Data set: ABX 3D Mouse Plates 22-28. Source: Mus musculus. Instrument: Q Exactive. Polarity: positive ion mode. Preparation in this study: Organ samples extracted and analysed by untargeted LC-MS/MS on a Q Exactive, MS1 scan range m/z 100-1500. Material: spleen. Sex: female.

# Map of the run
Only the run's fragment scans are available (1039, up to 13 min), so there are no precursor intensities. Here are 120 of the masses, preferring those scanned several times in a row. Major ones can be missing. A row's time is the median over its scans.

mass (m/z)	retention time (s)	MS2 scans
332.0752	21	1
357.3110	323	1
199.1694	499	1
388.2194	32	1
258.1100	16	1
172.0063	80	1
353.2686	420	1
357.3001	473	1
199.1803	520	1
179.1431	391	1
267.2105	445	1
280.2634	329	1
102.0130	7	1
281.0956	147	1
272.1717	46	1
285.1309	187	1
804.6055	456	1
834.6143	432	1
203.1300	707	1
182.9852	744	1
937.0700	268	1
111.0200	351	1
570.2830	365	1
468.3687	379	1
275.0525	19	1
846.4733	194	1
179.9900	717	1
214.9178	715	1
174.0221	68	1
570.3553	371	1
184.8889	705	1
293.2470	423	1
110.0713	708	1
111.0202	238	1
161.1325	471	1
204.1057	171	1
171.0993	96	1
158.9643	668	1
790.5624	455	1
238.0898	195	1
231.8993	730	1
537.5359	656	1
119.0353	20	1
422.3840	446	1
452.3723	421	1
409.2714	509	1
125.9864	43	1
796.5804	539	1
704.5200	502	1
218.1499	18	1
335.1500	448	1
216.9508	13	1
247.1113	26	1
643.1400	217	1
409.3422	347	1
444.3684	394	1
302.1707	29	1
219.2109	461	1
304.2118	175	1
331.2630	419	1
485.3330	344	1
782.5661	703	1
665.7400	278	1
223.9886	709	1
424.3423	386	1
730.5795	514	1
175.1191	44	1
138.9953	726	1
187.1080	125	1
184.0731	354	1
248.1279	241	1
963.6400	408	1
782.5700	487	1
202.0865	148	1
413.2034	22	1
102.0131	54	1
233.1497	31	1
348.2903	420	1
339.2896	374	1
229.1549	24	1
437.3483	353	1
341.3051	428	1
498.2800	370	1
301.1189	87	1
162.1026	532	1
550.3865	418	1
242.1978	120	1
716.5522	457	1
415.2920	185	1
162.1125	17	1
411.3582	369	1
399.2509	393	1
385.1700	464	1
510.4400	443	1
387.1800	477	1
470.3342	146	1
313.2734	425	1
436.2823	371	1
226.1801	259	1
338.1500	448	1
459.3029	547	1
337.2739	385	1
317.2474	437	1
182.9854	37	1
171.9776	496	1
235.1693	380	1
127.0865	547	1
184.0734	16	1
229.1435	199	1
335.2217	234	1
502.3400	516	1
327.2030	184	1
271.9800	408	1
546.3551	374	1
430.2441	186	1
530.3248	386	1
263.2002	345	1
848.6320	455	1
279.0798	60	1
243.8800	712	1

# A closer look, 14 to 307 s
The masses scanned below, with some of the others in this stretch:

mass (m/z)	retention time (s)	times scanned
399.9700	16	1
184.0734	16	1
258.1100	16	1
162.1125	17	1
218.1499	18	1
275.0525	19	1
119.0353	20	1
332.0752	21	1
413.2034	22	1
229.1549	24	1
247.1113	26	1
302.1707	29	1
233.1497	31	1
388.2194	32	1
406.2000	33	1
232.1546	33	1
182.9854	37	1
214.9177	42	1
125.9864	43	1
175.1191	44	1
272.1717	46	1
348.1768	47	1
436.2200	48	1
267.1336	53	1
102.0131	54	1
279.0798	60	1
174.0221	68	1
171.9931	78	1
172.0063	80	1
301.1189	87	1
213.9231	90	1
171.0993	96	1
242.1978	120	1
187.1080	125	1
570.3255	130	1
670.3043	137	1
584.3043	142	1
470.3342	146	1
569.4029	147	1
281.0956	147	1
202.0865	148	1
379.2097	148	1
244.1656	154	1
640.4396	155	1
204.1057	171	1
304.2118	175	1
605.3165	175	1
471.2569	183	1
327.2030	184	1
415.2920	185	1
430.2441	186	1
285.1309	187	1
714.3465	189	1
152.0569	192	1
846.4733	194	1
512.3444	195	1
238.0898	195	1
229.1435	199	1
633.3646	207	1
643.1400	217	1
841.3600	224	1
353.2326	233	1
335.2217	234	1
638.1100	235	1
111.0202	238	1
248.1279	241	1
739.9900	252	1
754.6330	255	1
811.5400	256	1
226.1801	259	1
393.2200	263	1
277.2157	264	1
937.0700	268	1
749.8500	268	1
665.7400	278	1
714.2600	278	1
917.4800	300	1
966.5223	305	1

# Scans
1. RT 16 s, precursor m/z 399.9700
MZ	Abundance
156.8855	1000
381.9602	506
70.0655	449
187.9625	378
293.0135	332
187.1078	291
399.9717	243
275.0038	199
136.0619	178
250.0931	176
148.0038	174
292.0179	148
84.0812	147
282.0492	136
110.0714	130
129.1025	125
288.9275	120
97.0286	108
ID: Precursor loses H2O to 381.9602. Fragments with one fitting formula: 136.0619 C5H6N5+, 129.1025 C6H13N2O+, 110.0714 C5H8N3+, 97.0286 C5H5O2+, 84.0812 C5H10N+, 70.0655 C4H8N+. Commonly read as 136.0619 (protonated adenine), 70.0655 (proline immonium), though other structures fit. No formula scored well. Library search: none.

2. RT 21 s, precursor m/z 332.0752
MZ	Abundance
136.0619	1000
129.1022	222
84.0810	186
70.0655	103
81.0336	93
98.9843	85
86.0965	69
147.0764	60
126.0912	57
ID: Likely Deoxyadenosine monophosphate, Nc1ncnc2c1ncn2C1CC(O)C(COP(=O)(O)O)O1 or a close isomer (C10H14N5O6P, [M+H]+). Likely class: Purine nucleotides.
Ranked candidates for C10H14N5O6P [M+H]+: Deoxyadenosine monophosphate, Nc1ncnc2c1ncn2C1CC(O)C(COP(=O)(O)O)O1: 37%; Nc1ncnc2c1ncn2C1CC(OP(=O)(O)O)C(CO)O1: 9%; oxetanocin A 4-(dihydrogen phosphate), Nc1ncnc2c1ncn2C1OC(COP(=O)(O)O)C1CO: 4%; something else: 50%
Fragment ions: 70.0655: C4H8N+; 81.0336: C5H5O+; 84.0810: C5H10N+; 86.0965: C5H12N+; 98.9843: H4O4P+; 129.1022: C6H13N2O+; 136.0619: C5H6N5+; 147.0764: C5H11N2O3+

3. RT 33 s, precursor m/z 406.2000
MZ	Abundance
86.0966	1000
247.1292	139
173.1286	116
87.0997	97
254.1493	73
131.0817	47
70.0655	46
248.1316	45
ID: Fragments with one fitting formula: 173.1286 C8H17N2O2+, 86.0966 C5H12N+. Commonly read as 86.0966 (leucine or isoleucine immonium), though other structures fit. Formula candidates: C17H32N3O6S+ 0.15. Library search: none.

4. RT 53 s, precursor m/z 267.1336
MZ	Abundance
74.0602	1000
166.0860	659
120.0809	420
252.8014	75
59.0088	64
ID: C13H19N2O4+; most likely C13H18N2O4 as [M+H]+. No structure assigned. Likely class: Carboxylic acids and derivatives.
Ranked candidates for C13H18N2O4 [M+H]+: H-Thr-Phe-OH, CC(O)C(N)C(=O)NC(Cc1ccccc1)C(=O)O: 10%; something else: 90%
Fragment ions: 74.0602: C3H8NO+; 120.0809: C8H10N+; 166.0860: C9H12NO2+

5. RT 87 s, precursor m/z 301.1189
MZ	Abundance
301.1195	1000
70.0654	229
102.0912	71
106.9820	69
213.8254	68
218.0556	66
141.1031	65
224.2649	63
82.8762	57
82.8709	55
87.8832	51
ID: Fragments with one fitting formula: 102.0912 C5H12NO+, 70.0654 C4H8N+. Commonly read as 70.0654 (proline immonium), though other structures fit. No formula scored well. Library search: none.

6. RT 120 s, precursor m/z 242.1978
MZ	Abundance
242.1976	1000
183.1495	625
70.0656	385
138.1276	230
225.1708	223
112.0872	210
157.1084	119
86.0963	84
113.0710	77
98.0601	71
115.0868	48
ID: C11H24N5O+; most likely C11H23N5O as [M+H]+. No structure assigned. Likely class: Carboxylic acids and derivatives.
Ranked candidates for C11H23N5O [M+H]+: 2-[(4S)-4-amino-5-oxo-5-piperidin-1-ylpentyl]guanidine, NC(N)=NCCCC(N)C(=O)N1CCCCC1: 17%; NC(=O)C(CCCN=C(N)N)NC1CCCC1 (in silico): 5%; NC(N)=NCCCC(N)C(=O)NC1CCCC1 (in silico): 4%; something else: 74%
Fragment ions: 70.0656: C4H8N+; 86.0963: C5H12N+; 98.0601: C5H8NO+; 112.0872: C5H10N3+; 113.0710: C5H9N2O+; 115.0868: C5H11N2O+; 138.1276: C9H16N+; 157.1084: C6H13N4O+; 183.1495: C10H19N2O+; 225.1708: C11H21N4O+; 242.1976: precursor

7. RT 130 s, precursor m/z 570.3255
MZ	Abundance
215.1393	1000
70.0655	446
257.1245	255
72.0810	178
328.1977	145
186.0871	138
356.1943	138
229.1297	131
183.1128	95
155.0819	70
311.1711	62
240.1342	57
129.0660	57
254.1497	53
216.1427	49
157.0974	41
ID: C25H44N7O8+; most likely C25H43N7O8 as [M+H]+. No structure assigned. Likely class: Polypeptides.
Ranked candidates for C25H43N7O8 [M+H]+: CC(N)C(=O)NCC(=O)NCC(=O)NC(C)C(=O)NC(C(=O)N1CCCC1C(=O)NC(C(=O)O)C(C)C)C(C)C (in silico): 7%; CC(NC(=O)CN)C(=O)NCC(=O)NC(C)C(=O)NC(C(=O)N1CCCC1C(=O)NC(C(=O)O)C(C)C)C(C)C (in silico): 3%; something else: 90%
Fragment ions: 70.0655: C4H8N+; 72.0810: C4H10N+; 129.0660: C5H9N2O2+; 155.0819: C7H11N2O2+; 157.0974: C7H13N2O2+; 183.1128: C9H15N2O2+; 186.0871: C7H12N3O3+; 215.1393: C10H19N2O3+; 229.1297: C9H17N4O3+; 240.1342: C11H18N3O3+; 254.1497: C12H20N3O3+; 257.1245: C10H17N4O4+

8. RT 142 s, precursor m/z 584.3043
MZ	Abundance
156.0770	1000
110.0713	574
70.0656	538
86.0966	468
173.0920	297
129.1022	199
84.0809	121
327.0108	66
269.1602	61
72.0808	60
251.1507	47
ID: C25H42N7O9+; most likely C25H41N7O9 as [M+H]+. No structure assigned. Likely class: Polypeptides.
Ranked candidates for C25H41N7O9 [M+H]+: CC(C)CC(N)C(=O)NC(CO)C(=O)NC(CC(=O)O)C(=O)NC(CC(C)C)C(=O)NC(Cc1cnc[nH]1)C(=O)O (in silico): 7%; CCC(C)C(NC(=O)C(CC(=O)O)NC(=O)C(CCCCN)NC(=O)C(C)O)C(=O)NC(Cc1cnc[nH]1)C(=O)O (in silico): 3%; something else: 90%
Fragment ions: 70.0656: C4H8N+; 72.0808: C4H10N+; 84.0809: C5H10N+; 86.0966: C5H12N+; 110.0713: C5H8N3+; 129.1022: C6H13N2O+; 156.0770: C6H10N3O2+; 173.0920: C7H13N2O3+; 251.1507: C12H19N4O2+

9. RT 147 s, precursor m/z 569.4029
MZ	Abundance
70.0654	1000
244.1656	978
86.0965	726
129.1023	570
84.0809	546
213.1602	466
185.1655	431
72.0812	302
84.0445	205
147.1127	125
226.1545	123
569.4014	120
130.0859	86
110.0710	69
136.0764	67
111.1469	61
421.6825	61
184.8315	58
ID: C28H53N6O6+; most likely C28H52N6O6 as [M+H]+. No structure assigned. Likely class: Polypeptides.
Fragment ions: 70.0654: C4H8N+; 72.0812: C4H10N+; 84.0445: C4H6NO+; 84.0809: C5H10N+; 86.0965: C5H12N+; 110.0710: C5H8N3+; 129.1023: C6H13N2O+; 130.0859: C6H12NO2+; 136.0764: C8H10NO+; 147.1127: C6H15N2O2+; 185.1655: C10H21N2O+; 213.1602: C11H21N2O2+; 226.1545: C11H20N3O2+; 244.1656: C11H22N3O3+; 569.4014: precursor

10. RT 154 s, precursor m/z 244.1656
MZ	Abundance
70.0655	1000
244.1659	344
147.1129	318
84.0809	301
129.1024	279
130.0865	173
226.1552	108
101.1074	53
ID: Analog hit: a known compound | CCCC=CC(=O)NC(CCCCN)C(=O)O | [M+H]+ | delta +0.9952 | +N -CH. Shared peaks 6, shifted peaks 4. Formula C11H21N3O3, [M+H]+. The link is tentative.
Fragment ions: 70.0655: C4H8N+; 84.0809: C5H10N+; 101.1074: C5H13N2+; 129.1024: C6H13N2O+; 130.0865: C6H12NO2+; 147.1129: C6H15N2O2+; 226.1552: C11H20N3O2+; 244.1659: precursor

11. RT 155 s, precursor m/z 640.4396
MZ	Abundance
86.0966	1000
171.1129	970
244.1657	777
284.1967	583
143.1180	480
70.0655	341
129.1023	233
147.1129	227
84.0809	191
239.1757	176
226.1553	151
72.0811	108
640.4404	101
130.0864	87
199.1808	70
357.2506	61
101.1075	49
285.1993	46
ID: C31H58N7O7+; most likely C31H57N7O7 as [M+H]+. No structure assigned.
Fragment ions: 70.0655: C4H8N+; 72.0811: C4H10N+; 84.0809: C5H10N+; 86.0966: C5H12N+; 101.1075: C5H13N2+; 129.1023: C6H13N2O+; 130.0864: C6H12NO2+; 143.1180: C7H15N2O+; 147.1129: C6H15N2O2+; 171.1129: C8H15N2O2+; 199.1808: C11H23N2O+; 226.1553: C11H20N3O2+; 239.1757: C13H23N2O2+; 244.1657: C11H22N3O3+; 284.1967: C14H26N3O3+; 357.2506: C17H33N4O4+; 640.4404: precursor

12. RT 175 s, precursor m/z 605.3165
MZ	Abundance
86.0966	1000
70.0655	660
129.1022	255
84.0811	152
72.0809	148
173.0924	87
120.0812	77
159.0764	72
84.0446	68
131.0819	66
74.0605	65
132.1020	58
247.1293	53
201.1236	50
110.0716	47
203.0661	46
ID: Fragments with one fitting formula: 173.0924 C7H13N2O3+, 159.0764 C6H11N2O3+, 132.1020 C6H14NO2+, 131.0819 C5H11N2O2+, 129.1022 C6H13N2O+, 120.0812 C8H10N+, 86.0966 C5H12N+, 84.0811 C5H10N+, 84.0446 C4H6NO+, 74.0605 C3H8NO+, 72.0809 C4H10N+, 70.0655 C4H8N+. Commonly read as 86.0966 (leucine or isoleucine immonium), 84.0811 (lysine or pipecolate immonium), 70.0655 (proline immonium), though other structures fit. No formula scored well. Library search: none.

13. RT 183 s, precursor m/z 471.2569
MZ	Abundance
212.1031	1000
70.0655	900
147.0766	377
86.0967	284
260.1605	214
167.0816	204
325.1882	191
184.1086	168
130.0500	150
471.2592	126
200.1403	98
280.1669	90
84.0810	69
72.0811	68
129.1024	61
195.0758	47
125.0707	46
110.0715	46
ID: C20H35N6O7+; most likely C20H34N6O7 as [M+H]+. No structure assigned. Likely class: Polypeptides.
Ranked candidates for C20H34N6O7 [M+H]+: CCC(C)C(NC(=O)C(CC(N)=O)NC(=O)C1CCCN1)C(=O)NC(CCC(N)=O)C(=O)O (in silico): 7%; CC(C)CC(NC(=O)C(CC(N)=O)NC(=O)C1CCCN1)C(=O)NC(CCC(N)=O)C(=O)O (in silico): 4%; something else: 89%
Fragment ions: 70.0655: C4H8N+; 72.0811: C4H10N+; 84.0810: C5H10N+; 86.0967: C5H12N+; 110.0715: C5H8N3+; 125.0707: C6H9N2O+; 129.1024: C6H13N2O+; 130.0500: C5H8NO3+; 147.0766: C5H11N2O3+; 167.0816: C8H11N2O2+; 184.1086: C8H14N3O2+; 195.0758: C9H11N2O3+; 200.1403: C9H18N3O2+; 212.1031: C9H14N3O3+; 260.1605: C11H22N3O4+; 325.1882: C15H25N4O4+; 471.2592: precursor

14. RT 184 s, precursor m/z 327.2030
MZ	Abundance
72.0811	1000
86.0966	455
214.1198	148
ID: The ion is C15H27N4O4+.
Fragment ions: 72.0811: C4H10N+; 86.0966: C5H12N+; 214.1198: C9H16N3O3+

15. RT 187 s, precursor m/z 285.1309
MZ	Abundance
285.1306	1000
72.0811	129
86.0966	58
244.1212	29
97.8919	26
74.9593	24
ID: Fragments with one fitting formula: 86.0966 C5H12N+, 72.0811 C4H10N+. Commonly read as 86.0966 (leucine or isoleucine immonium), though other structures fit. No formula scored well. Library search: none.

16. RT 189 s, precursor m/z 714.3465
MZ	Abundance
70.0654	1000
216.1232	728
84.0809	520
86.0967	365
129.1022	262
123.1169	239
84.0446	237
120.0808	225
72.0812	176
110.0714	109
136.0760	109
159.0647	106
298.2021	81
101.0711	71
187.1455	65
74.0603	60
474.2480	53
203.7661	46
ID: C34H48N7O10+; most likely C34H47N7O10 as [M+H]+. No structure assigned. Likely class: Polypeptides. This scan alone may not settle the call.
Ranked candidates for C34H47N7O10 [M+H]+: CC(C)CC(NC(=O)C(N)C(C)O)C(=O)NC(Cc1ccc(O)cc1)C(=O)NCC(=O)NC(Cc1ccccc1)C(=O)NC(CC(N)=O)C(=O)O (in silico): 13%; something else: 87%
Fragment ions: 70.0654: C4H8N+; 72.0812: C4H10N+; 74.0603: C3H8NO+; 84.0446: C4H6NO+; 84.0809: C5H10N+; 86.0967: C5H12N+; 101.0711: C4H9N2O+; 110.0714: C5H8N3+; 120.0808: C8H10N+; 123.1169: C9H15+; 129.1022: C6H13N2O+; 136.0760: C8H10NO+; 159.0647: C7H11O4+; 216.1232: C10H18NO4+

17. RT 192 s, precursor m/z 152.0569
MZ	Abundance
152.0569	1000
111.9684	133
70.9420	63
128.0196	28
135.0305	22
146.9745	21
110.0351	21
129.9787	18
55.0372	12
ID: Likely inorganic or metal-containing ion.

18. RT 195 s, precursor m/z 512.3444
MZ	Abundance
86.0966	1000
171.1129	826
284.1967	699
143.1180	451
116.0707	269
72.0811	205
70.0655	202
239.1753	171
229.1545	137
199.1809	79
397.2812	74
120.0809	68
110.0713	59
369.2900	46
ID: C25H46N5O6+; most likely C25H45N5O6 as [M+H]+. No structure assigned.
Fragment ions: 70.0655: C4H8N+; 72.0811: C4H10N+; 86.0966: C5H12N+; 110.0713: C5H8N3+; 116.0707: C5H10NO2+; 120.0809: C8H10N+; 143.1180: C7H15N2O+; 171.1129: C8H15N2O2+; 199.1809: C11H23N2O+; 229.1545: C11H21N2O3+; 239.1753: C13H23N2O2+; 284.1967: C14H26N3O3+; 369.2900: C24H37N2O+; 397.2812: C20H37N4O4+

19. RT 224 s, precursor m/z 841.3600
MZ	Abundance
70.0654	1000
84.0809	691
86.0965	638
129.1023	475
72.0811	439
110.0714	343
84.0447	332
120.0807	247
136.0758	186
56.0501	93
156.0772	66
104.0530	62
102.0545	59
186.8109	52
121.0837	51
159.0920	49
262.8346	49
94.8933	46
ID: Fragments with one fitting formula: 156.0772 C6H10N3O2+, 136.0758 C8H10NO+, 129.1023 C6H13N2O+, 120.0807 C8H10N+, 110.0714 C5H8N3+, 102.0545 C4H8NO2+, 86.0965 C5H12N+, 84.0809 C5H10N+, 84.0447 C4H6NO+, 72.0811 C4H10N+, 70.0654 C4H8N+, 56.0501 C3H6N+. Commonly read as 136.0758 (tyrosine immonium), 120.0807 (phenylalanine immonium), 110.0714 (histidine immonium), though other structures fit. No formula scored well. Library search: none.

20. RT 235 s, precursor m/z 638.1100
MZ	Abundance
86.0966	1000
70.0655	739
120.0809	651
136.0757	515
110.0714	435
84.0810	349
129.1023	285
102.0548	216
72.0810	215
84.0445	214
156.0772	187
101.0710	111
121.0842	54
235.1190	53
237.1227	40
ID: Fragments with one fitting formula: 156.0772 C6H10N3O2+, 136.0757 C8H10NO+, 129.1023 C6H13N2O+, 120.0809 C8H10N+, 110.0714 C5H8N3+, 102.0548 C4H8NO2+, 101.0710 C4H9N2O+, 86.0966 C5H12N+, 84.0810 C5H10N+, 84.0445 C4H6NO+, 72.0810 C4H10N+, 70.0655 C4H8N+. Commonly read as 136.0757 (tyrosine immonium), 120.0809 (phenylalanine immonium), 110.0714 (histidine immonium), though other structures fit. No formula scored well. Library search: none.

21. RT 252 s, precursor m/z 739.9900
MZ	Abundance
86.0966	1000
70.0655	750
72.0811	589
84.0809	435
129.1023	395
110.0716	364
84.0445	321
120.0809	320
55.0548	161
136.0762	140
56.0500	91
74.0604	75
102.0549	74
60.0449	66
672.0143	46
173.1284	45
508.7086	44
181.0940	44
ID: Fragments with one fitting formula: 136.0762 C8H10NO+, 129.1023 C6H13N2O+, 120.0809 C8H10N+, 110.0716 C5H8N3+, 102.0549 C4H8NO2+, 86.0966 C5H12N+, 84.0809 C5H10N+, 84.0445 C4H6NO+, 74.0604 C3H8NO+, 72.0811 C4H10N+, 70.0655 C4H8N+, 60.0449 C2H6NO+, 56.0500 C3H6N+, 55.0548 C4H7+. Commonly read as 120.0809 (phenylalanine immonium), 110.0716 (histidine immonium), 86.0966 (leucine or isoleucine immonium), though other structures fit. No formula scored well. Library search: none.

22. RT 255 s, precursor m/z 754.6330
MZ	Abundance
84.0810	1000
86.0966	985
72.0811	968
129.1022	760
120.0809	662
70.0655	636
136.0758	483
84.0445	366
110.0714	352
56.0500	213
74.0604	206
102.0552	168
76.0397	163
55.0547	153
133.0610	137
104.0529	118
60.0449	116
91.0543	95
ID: Fragments with one fitting formula: 136.0758 C8H10NO+, 129.1022 C6H13N2O+, 120.0809 C8H10N+, 110.0714 C5H8N3+, 102.0552 C4H8NO2+, 91.0543 C7H7+, 86.0966 C5H12N+, 84.0810 C5H10N+, 84.0445 C4H6NO+, 76.0397 C2H6NO2+, 74.0604 C3H8NO+, 72.0811 C4H10N+, 70.0655 C4H8N+, 60.0449 C2H6NO+, 56.0500 C3H6N+, 55.0547 C4H7+. Commonly read as 136.0758 (tyrosine immonium), 120.0809 (phenylalanine immonium), 110.0714 (histidine immonium), though other structures fit. No formula scored well. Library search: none.

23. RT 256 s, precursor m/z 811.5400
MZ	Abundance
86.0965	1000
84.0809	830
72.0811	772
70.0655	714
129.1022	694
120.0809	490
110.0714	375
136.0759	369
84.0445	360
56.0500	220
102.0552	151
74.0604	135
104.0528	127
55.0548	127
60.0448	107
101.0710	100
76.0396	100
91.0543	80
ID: Fragments with one fitting formula: 136.0759 C8H10NO+, 129.1022 C6H13N2O+, 120.0809 C8H10N+, 110.0714 C5H8N3+, 102.0552 C4H8NO2+, 101.0710 C4H9N2O+, 91.0543 C7H7+, 86.0965 C5H12N+, 84.0809 C5H10N+, 84.0445 C4H6NO+, 76.0396 C2H6NO2+, 74.0604 C3H8NO+, 72.0811 C4H10N+, 70.0655 C4H8N+, 60.0448 C2H6NO+, 56.0500 C3H6N+, 55.0548 C4H7+. Commonly read as 136.0759 (tyrosine immonium), 120.0809 (phenylalanine immonium), 110.0714 (histidine immonium), though other structures fit. No formula scored well. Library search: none.

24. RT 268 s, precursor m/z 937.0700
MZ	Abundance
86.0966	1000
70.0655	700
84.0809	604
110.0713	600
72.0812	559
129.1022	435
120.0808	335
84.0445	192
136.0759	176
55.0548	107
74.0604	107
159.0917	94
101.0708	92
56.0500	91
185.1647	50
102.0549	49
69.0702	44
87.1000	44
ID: Fragments with one fitting formula: 159.0917 C10H11N2+, 136.0759 C8H10NO+, 129.1022 C6H13N2O+, 120.0808 C8H10N+, 110.0713 C5H8N3+, 101.0708 C4H9N2O+, 86.0966 C5H12N+, 84.0809 C5H10N+, 84.0445 C4H6NO+, 74.0604 C3H8NO+, 72.0812 C4H10N+, 70.0655 C4H8N+, 56.0500 C3H6N+, 55.0548 C4H7+. Commonly read as 136.0759 (tyrosine immonium), 120.0808 (phenylalanine immonium), 110.0713 (histidine immonium), though other structures fit. No formula scored well. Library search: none.

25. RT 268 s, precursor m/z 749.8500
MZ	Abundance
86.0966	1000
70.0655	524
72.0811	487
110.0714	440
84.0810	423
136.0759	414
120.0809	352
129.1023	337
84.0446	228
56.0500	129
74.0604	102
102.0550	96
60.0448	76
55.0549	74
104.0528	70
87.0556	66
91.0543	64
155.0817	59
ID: Fragments with one fitting formula: 155.0817 C7H11N2O2+, 136.0759 C8H10NO+, 129.1023 C6H13N2O+, 120.0809 C8H10N+, 110.0714 C5H8N3+, 102.0550 C4H8NO2+, 91.0543 C7H7+, 87.0556 C3H7N2O+, 86.0966 C5H12N+, 84.0810 C5H10N+, 84.0446 C4H6NO+, 74.0604 C3H8NO+, 72.0811 C4H10N+, 70.0655 C4H8N+, 60.0448 C2H6NO+, 56.0500 C3H6N+, 55.0549 C4H7+. Commonly read as 136.0759 (tyrosine immonium), 120.0809 (phenylalanine immonium), 110.0714 (histidine immonium), though other structures fit. No formula scored well. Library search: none.

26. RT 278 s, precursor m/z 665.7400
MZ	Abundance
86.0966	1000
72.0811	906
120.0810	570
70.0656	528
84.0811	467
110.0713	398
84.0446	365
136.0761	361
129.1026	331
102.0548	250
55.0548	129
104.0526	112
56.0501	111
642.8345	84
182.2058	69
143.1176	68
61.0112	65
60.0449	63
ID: Fragments with one fitting formula: 136.0761 C8H10NO+, 129.1026 C6H13N2O+, 120.0810 C8H10N+, 110.0713 C5H8N3+, 102.0548 C4H8NO2+, 86.0966 C5H12N+, 84.0811 C5H10N+, 84.0446 C4H6NO+, 72.0811 C4H10N+, 70.0656 C4H8N+, 60.0449 C2H6NO+, 56.0501 C3H6N+, 55.0548 C4H7+. Commonly read as 136.0761 (tyrosine immonium), 120.0810 (phenylalanine immonium), 110.0713 (histidine immonium), though other structures fit. Formula candidates: C43H93N4+ 0.13. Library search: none.

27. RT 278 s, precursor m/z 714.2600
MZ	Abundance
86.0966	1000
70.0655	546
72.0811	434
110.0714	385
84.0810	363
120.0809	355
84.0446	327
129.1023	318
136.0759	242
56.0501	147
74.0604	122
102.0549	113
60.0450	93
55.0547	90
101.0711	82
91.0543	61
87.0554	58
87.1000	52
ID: Fragments with one fitting formula: 136.0759 C8H10NO+, 129.1023 C6H13N2O+, 120.0809 C8H10N+, 110.0714 C5H8N3+, 102.0549 C4H8NO2+, 101.0711 C4H9N2O+, 91.0543 C7H7+, 87.0554 C3H7N2O+, 86.0966 C5H12N+, 84.0810 C5H10N+, 84.0446 C4H6NO+, 74.0604 C3H8NO+, 72.0811 C4H10N+, 70.0655 C4H8N+, 60.0450 C2H6NO+, 56.0501 C3H6N+, 55.0547 C4H7+. Commonly read as 136.0759 (tyrosine immonium), 120.0809 (phenylalanine immonium), 110.0714 (histidine immonium), though other structures fit. No formula scored well. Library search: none.

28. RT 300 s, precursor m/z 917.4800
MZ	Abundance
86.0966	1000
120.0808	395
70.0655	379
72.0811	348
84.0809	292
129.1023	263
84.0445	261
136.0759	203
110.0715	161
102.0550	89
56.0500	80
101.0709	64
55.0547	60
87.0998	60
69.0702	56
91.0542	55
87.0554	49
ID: Fragments with one fitting formula: 136.0759 C8H10NO+, 129.1023 C6H13N2O+, 120.0808 C8H10N+, 110.0715 C5H8N3+, 102.0550 C4H8NO2+, 101.0709 C4H9N2O+, 91.0542 C7H7+, 86.0966 C5H12N+, 84.0809 C5H10N+, 84.0445 C4H6NO+, 72.0811 C4H10N+, 70.0655 C4H8N+, 69.0702 C5H9+, 56.0500 C3H6N+, 55.0547 C4H7+. Commonly read as 136.0759 (tyrosine immonium), 120.0808 (phenylalanine immonium), 110.0715 (histidine immonium), though other structures fit. No formula scored well. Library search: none.

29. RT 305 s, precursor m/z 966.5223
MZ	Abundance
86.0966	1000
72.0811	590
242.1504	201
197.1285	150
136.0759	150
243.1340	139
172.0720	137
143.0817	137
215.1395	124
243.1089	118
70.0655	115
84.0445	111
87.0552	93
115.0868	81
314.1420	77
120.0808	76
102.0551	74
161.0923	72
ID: Fragments with one fitting formula: 172.0720 C6H10N3O3+, 161.0923 C6H13N2O3+, 143.0817 C6H11N2O2+, 136.0759 C8H10NO+, 120.0808 C8H10N+, 115.0868 C5H11N2O+, 102.0551 C4H8NO2+, 87.0552 C3H7N2O+, 86.0966 C5H12N+, 84.0445 C4H6NO+, 72.0811 C4H10N+, 70.0655 C4H8N+. Commonly read as 86.0966 (leucine or isoleucine immonium), though other structures fit. No formula scored well. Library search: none.

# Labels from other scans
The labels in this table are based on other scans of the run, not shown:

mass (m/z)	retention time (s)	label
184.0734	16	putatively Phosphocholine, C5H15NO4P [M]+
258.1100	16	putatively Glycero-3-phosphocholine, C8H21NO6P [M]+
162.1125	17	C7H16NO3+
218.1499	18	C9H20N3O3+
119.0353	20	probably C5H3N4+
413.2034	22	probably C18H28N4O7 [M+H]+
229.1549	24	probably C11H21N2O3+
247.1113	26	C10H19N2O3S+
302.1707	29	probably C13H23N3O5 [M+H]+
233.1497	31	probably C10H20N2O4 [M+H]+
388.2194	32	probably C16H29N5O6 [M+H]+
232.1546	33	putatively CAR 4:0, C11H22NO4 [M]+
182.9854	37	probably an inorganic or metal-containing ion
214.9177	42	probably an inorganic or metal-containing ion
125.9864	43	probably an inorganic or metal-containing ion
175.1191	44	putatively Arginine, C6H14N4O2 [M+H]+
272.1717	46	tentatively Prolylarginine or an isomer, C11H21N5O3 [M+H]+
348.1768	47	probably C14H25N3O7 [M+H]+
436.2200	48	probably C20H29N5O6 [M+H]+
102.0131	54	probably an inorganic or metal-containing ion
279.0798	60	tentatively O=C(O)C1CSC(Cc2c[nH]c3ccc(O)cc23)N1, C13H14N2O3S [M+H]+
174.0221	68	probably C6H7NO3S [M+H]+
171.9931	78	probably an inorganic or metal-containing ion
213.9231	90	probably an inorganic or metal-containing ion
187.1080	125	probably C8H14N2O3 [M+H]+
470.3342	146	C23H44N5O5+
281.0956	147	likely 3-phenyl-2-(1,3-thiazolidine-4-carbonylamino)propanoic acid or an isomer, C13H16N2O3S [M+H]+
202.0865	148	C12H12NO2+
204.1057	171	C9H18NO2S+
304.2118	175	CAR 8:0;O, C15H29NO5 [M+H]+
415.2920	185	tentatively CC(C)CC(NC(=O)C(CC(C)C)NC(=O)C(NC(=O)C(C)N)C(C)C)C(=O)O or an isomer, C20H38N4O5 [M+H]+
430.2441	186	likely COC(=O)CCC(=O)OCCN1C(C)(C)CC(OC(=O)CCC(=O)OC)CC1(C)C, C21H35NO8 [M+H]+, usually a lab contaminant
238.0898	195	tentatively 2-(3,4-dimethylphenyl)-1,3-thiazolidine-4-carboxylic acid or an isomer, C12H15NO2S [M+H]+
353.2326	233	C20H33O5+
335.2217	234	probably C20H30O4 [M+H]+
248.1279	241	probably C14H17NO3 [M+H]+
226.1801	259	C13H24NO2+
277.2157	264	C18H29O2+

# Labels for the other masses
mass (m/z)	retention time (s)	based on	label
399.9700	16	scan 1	no label
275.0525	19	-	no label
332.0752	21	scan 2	likely Deoxyadenosine monophosphate or an isomer, C10H14N5O6P [M+H]+
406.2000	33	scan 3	no label
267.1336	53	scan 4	probably C13H18N2O4 [M+H]+
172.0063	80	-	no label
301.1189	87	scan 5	no label
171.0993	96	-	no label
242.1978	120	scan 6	probably C11H23N5O [M+H]+
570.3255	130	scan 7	probably C25H43N7O8 [M+H]+
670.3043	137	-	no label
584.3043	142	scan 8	probably C25H41N7O9 [M+H]+
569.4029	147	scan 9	probably C28H52N6O6 [M+H]+
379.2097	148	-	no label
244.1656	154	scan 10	probably C11H21N3O3 [M+H]+
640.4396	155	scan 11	probably C31H57N7O7 [M+H]+
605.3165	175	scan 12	no label
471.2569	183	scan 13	probably C20H34N6O7 [M+H]+
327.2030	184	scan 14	C15H27N4O4+
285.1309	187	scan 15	no label
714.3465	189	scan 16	probably C34H47N7O10 [M+H]+
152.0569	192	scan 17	probably an inorganic or metal-containing ion
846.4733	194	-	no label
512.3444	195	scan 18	probably C25H45N5O6 [M+H]+
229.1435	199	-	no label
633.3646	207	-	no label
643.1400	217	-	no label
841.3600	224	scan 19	no label
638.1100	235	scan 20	no label
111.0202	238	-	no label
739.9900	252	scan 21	no label
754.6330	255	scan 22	no label
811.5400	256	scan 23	no label
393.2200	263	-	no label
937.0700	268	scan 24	no label
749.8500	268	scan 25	no label
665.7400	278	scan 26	no label
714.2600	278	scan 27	no label
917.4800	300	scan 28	no label
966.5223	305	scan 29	no label